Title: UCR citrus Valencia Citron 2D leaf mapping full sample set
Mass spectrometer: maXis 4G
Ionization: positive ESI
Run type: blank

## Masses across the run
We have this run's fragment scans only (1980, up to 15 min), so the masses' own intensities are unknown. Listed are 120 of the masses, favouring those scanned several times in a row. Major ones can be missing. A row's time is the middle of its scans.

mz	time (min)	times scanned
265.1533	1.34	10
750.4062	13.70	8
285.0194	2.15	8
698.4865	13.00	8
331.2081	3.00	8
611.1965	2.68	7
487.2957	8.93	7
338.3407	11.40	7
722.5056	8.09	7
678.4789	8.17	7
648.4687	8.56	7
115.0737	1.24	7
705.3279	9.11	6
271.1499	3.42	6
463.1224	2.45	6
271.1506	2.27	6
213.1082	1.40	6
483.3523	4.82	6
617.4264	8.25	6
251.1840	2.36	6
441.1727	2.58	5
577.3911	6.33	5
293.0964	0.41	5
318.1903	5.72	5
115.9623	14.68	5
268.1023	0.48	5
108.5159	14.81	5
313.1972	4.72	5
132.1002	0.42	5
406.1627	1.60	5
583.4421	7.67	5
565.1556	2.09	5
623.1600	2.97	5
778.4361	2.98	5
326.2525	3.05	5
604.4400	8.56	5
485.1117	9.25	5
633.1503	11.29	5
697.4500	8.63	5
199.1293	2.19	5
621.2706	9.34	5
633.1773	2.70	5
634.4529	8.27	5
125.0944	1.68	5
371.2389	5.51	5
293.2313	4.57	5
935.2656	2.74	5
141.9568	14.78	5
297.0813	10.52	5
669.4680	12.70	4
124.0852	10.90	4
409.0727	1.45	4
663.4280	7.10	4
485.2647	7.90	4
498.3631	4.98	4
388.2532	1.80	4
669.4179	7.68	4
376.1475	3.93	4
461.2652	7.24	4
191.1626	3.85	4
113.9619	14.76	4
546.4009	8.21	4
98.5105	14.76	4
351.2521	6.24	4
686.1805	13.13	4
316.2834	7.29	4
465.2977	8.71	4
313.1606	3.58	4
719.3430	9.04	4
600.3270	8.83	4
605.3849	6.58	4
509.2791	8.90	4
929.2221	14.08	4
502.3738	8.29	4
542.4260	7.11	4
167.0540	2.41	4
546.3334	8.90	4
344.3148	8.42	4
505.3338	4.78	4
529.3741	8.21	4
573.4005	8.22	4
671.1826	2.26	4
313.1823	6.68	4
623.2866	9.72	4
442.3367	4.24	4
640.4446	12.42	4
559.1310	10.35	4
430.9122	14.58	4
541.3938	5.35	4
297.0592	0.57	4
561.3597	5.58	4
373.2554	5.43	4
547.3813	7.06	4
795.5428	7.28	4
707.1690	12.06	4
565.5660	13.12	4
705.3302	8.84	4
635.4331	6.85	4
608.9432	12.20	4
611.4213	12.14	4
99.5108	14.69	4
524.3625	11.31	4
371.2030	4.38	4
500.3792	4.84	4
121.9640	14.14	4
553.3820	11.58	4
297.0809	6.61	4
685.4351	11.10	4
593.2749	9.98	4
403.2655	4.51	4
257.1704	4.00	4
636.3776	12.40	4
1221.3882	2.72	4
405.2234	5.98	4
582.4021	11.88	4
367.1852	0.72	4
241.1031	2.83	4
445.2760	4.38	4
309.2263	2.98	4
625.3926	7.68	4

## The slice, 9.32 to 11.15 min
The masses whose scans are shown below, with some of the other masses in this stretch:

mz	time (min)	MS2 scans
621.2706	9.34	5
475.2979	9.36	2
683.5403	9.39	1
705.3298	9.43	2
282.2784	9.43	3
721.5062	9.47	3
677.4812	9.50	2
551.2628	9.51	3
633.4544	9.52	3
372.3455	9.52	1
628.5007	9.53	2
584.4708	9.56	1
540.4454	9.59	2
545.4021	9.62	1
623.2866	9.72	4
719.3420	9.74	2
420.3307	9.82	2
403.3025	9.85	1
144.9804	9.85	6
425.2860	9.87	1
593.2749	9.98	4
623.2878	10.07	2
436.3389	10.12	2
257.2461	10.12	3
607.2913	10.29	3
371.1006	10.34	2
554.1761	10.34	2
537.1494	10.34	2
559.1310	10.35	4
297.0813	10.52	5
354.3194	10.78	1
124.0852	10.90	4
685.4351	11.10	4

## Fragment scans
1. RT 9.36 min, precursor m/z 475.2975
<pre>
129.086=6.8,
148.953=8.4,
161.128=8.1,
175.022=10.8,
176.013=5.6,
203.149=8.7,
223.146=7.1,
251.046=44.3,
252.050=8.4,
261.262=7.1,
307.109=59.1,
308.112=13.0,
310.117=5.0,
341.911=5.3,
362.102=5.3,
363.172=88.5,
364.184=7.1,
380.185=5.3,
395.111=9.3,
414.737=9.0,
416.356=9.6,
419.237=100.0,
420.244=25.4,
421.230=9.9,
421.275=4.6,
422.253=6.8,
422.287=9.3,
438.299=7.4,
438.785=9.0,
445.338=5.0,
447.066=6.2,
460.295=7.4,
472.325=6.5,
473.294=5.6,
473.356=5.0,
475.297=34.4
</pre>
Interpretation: Tentative composition C28H44O4P+.
Fragment ions: 363.172 C20H28O4P+; 307.109 C16H20O4P+; 251.046 C12H12O4P+
Possible structures for C28H43O4P [M+H]+ (probability): CC(C)(C)CC(C)(C)c1ccc(OP(=O)(O)Oc2ccc(C(C)(C)CC(C)(C)C)cc2)cc1 (0.08); bis(2,4-ditert-butylphenyl) hydrogen phosphate, CC(C)(C)c1ccc(OP(=O)(O)Oc2ccc(C(C)(C)C)cc2C(C)(C)C)c(C(C)(C)C)c1 (0.04); none of these (0.88)

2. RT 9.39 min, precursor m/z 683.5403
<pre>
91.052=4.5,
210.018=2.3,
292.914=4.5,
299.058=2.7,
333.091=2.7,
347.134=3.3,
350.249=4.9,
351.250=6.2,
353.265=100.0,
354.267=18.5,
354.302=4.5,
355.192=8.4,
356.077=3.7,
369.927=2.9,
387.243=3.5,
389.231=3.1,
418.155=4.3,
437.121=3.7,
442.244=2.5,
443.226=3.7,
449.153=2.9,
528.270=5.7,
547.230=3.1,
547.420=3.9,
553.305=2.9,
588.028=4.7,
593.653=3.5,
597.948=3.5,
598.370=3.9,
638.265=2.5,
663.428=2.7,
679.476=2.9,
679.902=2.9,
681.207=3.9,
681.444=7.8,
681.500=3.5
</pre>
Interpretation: Ion formula C38H76NaO8+; adduct and structure open. This scan alone may not settle the call.

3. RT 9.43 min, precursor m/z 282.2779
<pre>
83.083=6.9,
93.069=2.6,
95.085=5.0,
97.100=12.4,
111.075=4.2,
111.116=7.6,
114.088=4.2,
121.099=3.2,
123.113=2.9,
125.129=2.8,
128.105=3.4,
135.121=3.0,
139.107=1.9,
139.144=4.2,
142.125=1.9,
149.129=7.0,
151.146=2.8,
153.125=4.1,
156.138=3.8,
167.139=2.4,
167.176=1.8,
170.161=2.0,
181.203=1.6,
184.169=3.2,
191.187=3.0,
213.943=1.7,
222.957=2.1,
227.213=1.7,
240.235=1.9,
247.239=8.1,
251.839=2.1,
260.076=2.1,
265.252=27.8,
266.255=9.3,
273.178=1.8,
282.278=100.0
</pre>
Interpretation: Ion C18H36NO+, likely [M+H]+ of C18H35NO; structure open.
Fragment ions: 282.278 C18H36NO+ precursor; 265.252 C18H33O+ (NH3 lost); 184.169 C11H22NO+ (C7H14 lost); 156.138 C9H18NO+; 128.105 C7H14NO+; 111.116 C8H15+; 97.100 C7H13+; 95.085 C7H11+; 93.069 C7H9+

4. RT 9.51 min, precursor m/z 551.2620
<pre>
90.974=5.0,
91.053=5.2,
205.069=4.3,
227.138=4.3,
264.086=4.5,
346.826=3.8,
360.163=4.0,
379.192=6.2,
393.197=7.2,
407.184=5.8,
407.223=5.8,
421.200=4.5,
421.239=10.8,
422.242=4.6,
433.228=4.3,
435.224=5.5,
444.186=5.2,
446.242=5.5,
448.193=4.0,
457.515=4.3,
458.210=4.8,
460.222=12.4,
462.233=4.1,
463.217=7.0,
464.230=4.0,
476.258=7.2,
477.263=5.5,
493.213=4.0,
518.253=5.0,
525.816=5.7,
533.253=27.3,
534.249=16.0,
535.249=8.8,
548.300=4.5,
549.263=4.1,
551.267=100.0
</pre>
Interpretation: Precursor loses H2O to 533.253, C2H2O3 to 477.263. No formula scored well. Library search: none.

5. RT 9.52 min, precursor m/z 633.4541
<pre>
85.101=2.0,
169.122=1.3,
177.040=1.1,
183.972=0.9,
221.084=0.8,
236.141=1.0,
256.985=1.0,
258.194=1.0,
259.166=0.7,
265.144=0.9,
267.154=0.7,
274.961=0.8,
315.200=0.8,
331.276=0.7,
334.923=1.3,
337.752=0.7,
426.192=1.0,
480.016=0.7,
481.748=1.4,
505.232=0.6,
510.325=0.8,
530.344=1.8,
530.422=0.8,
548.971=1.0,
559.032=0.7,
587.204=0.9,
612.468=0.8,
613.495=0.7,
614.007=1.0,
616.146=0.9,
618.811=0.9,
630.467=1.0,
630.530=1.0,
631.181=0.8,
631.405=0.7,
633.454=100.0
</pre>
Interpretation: Tentative composition C32H66NaO10+. Another ion of the same compound would help confirm this.

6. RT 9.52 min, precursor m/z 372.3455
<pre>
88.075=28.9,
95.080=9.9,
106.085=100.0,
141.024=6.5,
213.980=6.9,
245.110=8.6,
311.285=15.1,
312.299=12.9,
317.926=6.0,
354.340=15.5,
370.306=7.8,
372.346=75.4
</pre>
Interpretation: Small ions: 106.085 C4H12NO2+, 88.075 C4H10NO+. Tentative formulas, best first: C22H46NO3+, score 0.47. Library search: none.

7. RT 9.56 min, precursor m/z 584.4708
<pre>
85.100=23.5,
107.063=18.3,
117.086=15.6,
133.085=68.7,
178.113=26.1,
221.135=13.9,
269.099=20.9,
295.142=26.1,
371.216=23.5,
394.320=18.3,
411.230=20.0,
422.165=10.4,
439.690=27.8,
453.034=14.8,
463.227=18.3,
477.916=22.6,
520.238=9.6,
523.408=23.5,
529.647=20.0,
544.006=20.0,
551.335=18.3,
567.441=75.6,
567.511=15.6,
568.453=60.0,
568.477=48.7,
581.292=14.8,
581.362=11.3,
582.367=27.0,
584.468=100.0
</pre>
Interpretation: Tentative composition C30H66NO9+. This scan alone may not settle the call.

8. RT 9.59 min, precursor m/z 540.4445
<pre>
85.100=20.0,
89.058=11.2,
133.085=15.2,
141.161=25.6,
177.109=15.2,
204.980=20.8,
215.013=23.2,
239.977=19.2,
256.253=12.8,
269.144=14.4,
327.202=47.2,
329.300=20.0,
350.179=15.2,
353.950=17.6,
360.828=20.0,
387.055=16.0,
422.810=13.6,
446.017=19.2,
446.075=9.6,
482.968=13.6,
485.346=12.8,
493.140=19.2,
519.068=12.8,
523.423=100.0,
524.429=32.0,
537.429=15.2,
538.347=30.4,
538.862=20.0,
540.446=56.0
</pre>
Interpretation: Tentative composition C28H62NO8+. Another ion of the same compound would help confirm this.

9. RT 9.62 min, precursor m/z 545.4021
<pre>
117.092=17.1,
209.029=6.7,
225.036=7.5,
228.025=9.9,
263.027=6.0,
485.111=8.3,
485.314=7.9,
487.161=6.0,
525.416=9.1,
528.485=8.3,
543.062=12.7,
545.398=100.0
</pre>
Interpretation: Ion formula C28H58NaO8+; adduct and structure open. Another ion of the same compound would help confirm this.

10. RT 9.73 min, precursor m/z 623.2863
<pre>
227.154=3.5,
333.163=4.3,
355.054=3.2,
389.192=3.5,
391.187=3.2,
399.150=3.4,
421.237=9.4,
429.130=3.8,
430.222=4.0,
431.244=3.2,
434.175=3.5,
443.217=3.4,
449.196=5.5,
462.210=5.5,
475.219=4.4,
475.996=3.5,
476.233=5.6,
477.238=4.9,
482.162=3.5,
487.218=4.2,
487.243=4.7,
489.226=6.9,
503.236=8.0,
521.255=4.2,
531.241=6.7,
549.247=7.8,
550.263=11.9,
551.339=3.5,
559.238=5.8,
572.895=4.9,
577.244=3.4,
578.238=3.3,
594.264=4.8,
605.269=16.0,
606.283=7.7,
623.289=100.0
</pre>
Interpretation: Tentative composition C36H39N4O6+. Likely class: Tetrapyrroles and derivatives.
Fragment ions: 623.289 C36H39N4O6+ precursor; 605.269 C36H37N4O5+ (H2O lost); 577.244 C34H33N4O5+ (C2H6O lost); 549.247 C33H33N4O4+ (C3H6O2 lost); 531.241 C33H31N4O3+ (C3H8O3 lost); 521.255 C32H33N4O3+; 503.236 C33H31N2O3+; 487.243 C31H35O5+; 487.218 C29H31N2O5+; 482.162 C29H24NO6+; 476.233 C31H30N3O2+; 434.175 C29H24NO3+; 430.222 C24H32NO6+; 429.130 C26H21O6+; 399.150 C28H19N2O+; 333.163 C26H21+; 227.154 C15H19N2+
Possible structures for C36H38N4O6 [M+H]+ (probability): COC(=O)CCC1=C(C)C2=NC1=CC1=NC(=CC3=NC(=Cc4[nH]c(c(=C(C)O)c4C)=C2)C(C(C)=O)=C3C)C(C)=C1CCC(=O)OC (0.32); COC(=O)CCc1c(C)c2cc3nc(cc4nc(cc5[nH]c(cc1[nH]2)c(CCC(=O)OC)c5C)C(CC=O)=C4C)C(CC=O)=C3C (0.05); none of these (0.63)

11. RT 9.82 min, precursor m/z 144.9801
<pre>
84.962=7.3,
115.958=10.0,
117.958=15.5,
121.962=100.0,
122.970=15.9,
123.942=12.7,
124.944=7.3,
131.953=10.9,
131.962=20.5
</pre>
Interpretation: Likely inorganic or metal-containing ion.

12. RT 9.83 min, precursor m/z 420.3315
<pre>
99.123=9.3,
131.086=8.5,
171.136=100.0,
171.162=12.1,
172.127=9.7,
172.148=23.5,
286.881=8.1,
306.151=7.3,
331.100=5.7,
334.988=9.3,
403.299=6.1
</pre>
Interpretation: Tentatively Triethylene glycol bis(2-ethylhexanoate), CCCCC(CC)C(=O)OCCOCCOCCOC(=O)C(CC)CCCC (C22H42O6, [M+NH4]+).
Fragment ions: 171.136 C10H19O2+; 131.086 C10H11+
Possible structures for C22H42O6 [M+NH4]+ (probability): Triethylene glycol bis(2-ethylhexanoate), CCCCC(CC)C(=O)OCCOCCOCCOC(=O)C(CC)CCCC (0.69); none of these (0.31)

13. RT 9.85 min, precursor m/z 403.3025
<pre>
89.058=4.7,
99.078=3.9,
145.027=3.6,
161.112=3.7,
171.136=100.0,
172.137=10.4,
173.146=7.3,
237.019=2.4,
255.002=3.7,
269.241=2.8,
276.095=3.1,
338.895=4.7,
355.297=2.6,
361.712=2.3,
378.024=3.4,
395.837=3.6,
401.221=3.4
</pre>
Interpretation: Appears at about the same time as scan 12, and together they fit one molecule, C22H42O6, as [M+NH4]+ there and [M+H]+ here. Tentatively Triethylene glycol bis(2-ethylhexanoate), CCCCC(CC)C(=O)OCCOCCOCCOC(=O)C(CC)CCCC or a related isomer (C22H42O6, [M+H]+). This scan alone may not settle the call.
Fragment ions: 171.136 C10H19O2+
Possible structures for C22H42O6 [M+H]+ (probability): Triethylene glycol bis(2-ethylhexanoate), CCCCC(CC)C(=O)OCCOCCOCCOC(=O)C(CC)CCCC (0.12); 2-[2-[2-(2-ethylhexanoyloxy)ethoxy]ethoxy]ethyl octanoate, CCCCCCCC(=O)OCCOCCOCCOC(=O)C(CC)CCCC (0.03); none of these (0.85)

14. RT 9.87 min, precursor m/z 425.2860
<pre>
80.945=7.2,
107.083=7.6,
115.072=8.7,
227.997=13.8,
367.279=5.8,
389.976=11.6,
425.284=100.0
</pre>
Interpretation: Comes out with scan 12, and the two masses fit one molecule, C22H42O6, as [M+NH4]+ there and [M+Na]+ here. That would make the ion C22H42NaO6+.

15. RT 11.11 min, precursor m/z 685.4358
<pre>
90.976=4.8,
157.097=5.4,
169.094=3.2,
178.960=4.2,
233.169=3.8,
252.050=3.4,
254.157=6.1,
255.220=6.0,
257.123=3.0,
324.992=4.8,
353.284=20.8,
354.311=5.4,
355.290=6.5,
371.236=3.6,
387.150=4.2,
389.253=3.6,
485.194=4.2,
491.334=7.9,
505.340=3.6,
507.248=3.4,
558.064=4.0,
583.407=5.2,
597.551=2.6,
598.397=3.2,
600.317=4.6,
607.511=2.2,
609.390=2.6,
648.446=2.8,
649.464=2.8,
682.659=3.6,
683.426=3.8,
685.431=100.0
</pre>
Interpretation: Ion formula C42H63NaO4P+; adduct and structure open. Another ion of the same compound would help confirm this.

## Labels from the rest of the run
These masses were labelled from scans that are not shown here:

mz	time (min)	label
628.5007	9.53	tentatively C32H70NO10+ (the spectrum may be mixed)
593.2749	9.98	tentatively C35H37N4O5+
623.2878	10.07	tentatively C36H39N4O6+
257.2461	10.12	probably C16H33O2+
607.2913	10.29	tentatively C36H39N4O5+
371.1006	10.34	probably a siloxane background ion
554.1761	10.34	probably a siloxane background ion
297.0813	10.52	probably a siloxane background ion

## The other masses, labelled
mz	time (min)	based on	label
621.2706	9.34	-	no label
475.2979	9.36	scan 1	tentatively C28H44O4P+
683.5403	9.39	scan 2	probably C38H76NaO8+
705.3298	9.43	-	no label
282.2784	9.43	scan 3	probably C18H35NO [M+H]+
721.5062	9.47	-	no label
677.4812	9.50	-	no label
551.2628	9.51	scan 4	no label
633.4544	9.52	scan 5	tentatively C32H66NaO10+
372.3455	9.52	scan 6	no label
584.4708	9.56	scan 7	tentatively C30H66NO9+
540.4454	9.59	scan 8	tentatively C28H62NO8+
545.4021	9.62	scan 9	probably C28H58NaO8+
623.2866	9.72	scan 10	tentatively C36H39N4O6+
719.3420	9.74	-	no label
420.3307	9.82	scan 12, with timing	probably [M+NH4]+ of the molecule that gives 403.3025 (tentatively Triethylene glycol bis(2-ethylhexanoate) or an isomer), usually a lab contaminant
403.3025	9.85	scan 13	tentatively Triethylene glycol bis(2-ethylhexanoate) or an isomer, C22H42O6 [M+H]+, usually a lab contaminant
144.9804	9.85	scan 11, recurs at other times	probably an inorganic or metal-containing ion (perhaps background, or a peak's tail)
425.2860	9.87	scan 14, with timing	probably [M+Na]+ of the molecule that gives 403.3025 (tentatively Triethylene glycol bis(2-ethylhexanoate) or an isomer), usually a lab contaminant
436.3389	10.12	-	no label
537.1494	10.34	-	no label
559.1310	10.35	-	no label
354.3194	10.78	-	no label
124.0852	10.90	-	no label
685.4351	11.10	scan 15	probably C42H63NaO4P+

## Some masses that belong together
- At 9.85 min, 3 masses probably come from one molecule, tentatively Triethylene glycol bis(2-ethylhexanoate) or an isomer (C22H42O6), usually a lab contaminant: 403.3025 [M+H]+, 425.2860 [M+Na]+ and 420.3307 [M+NH4]+.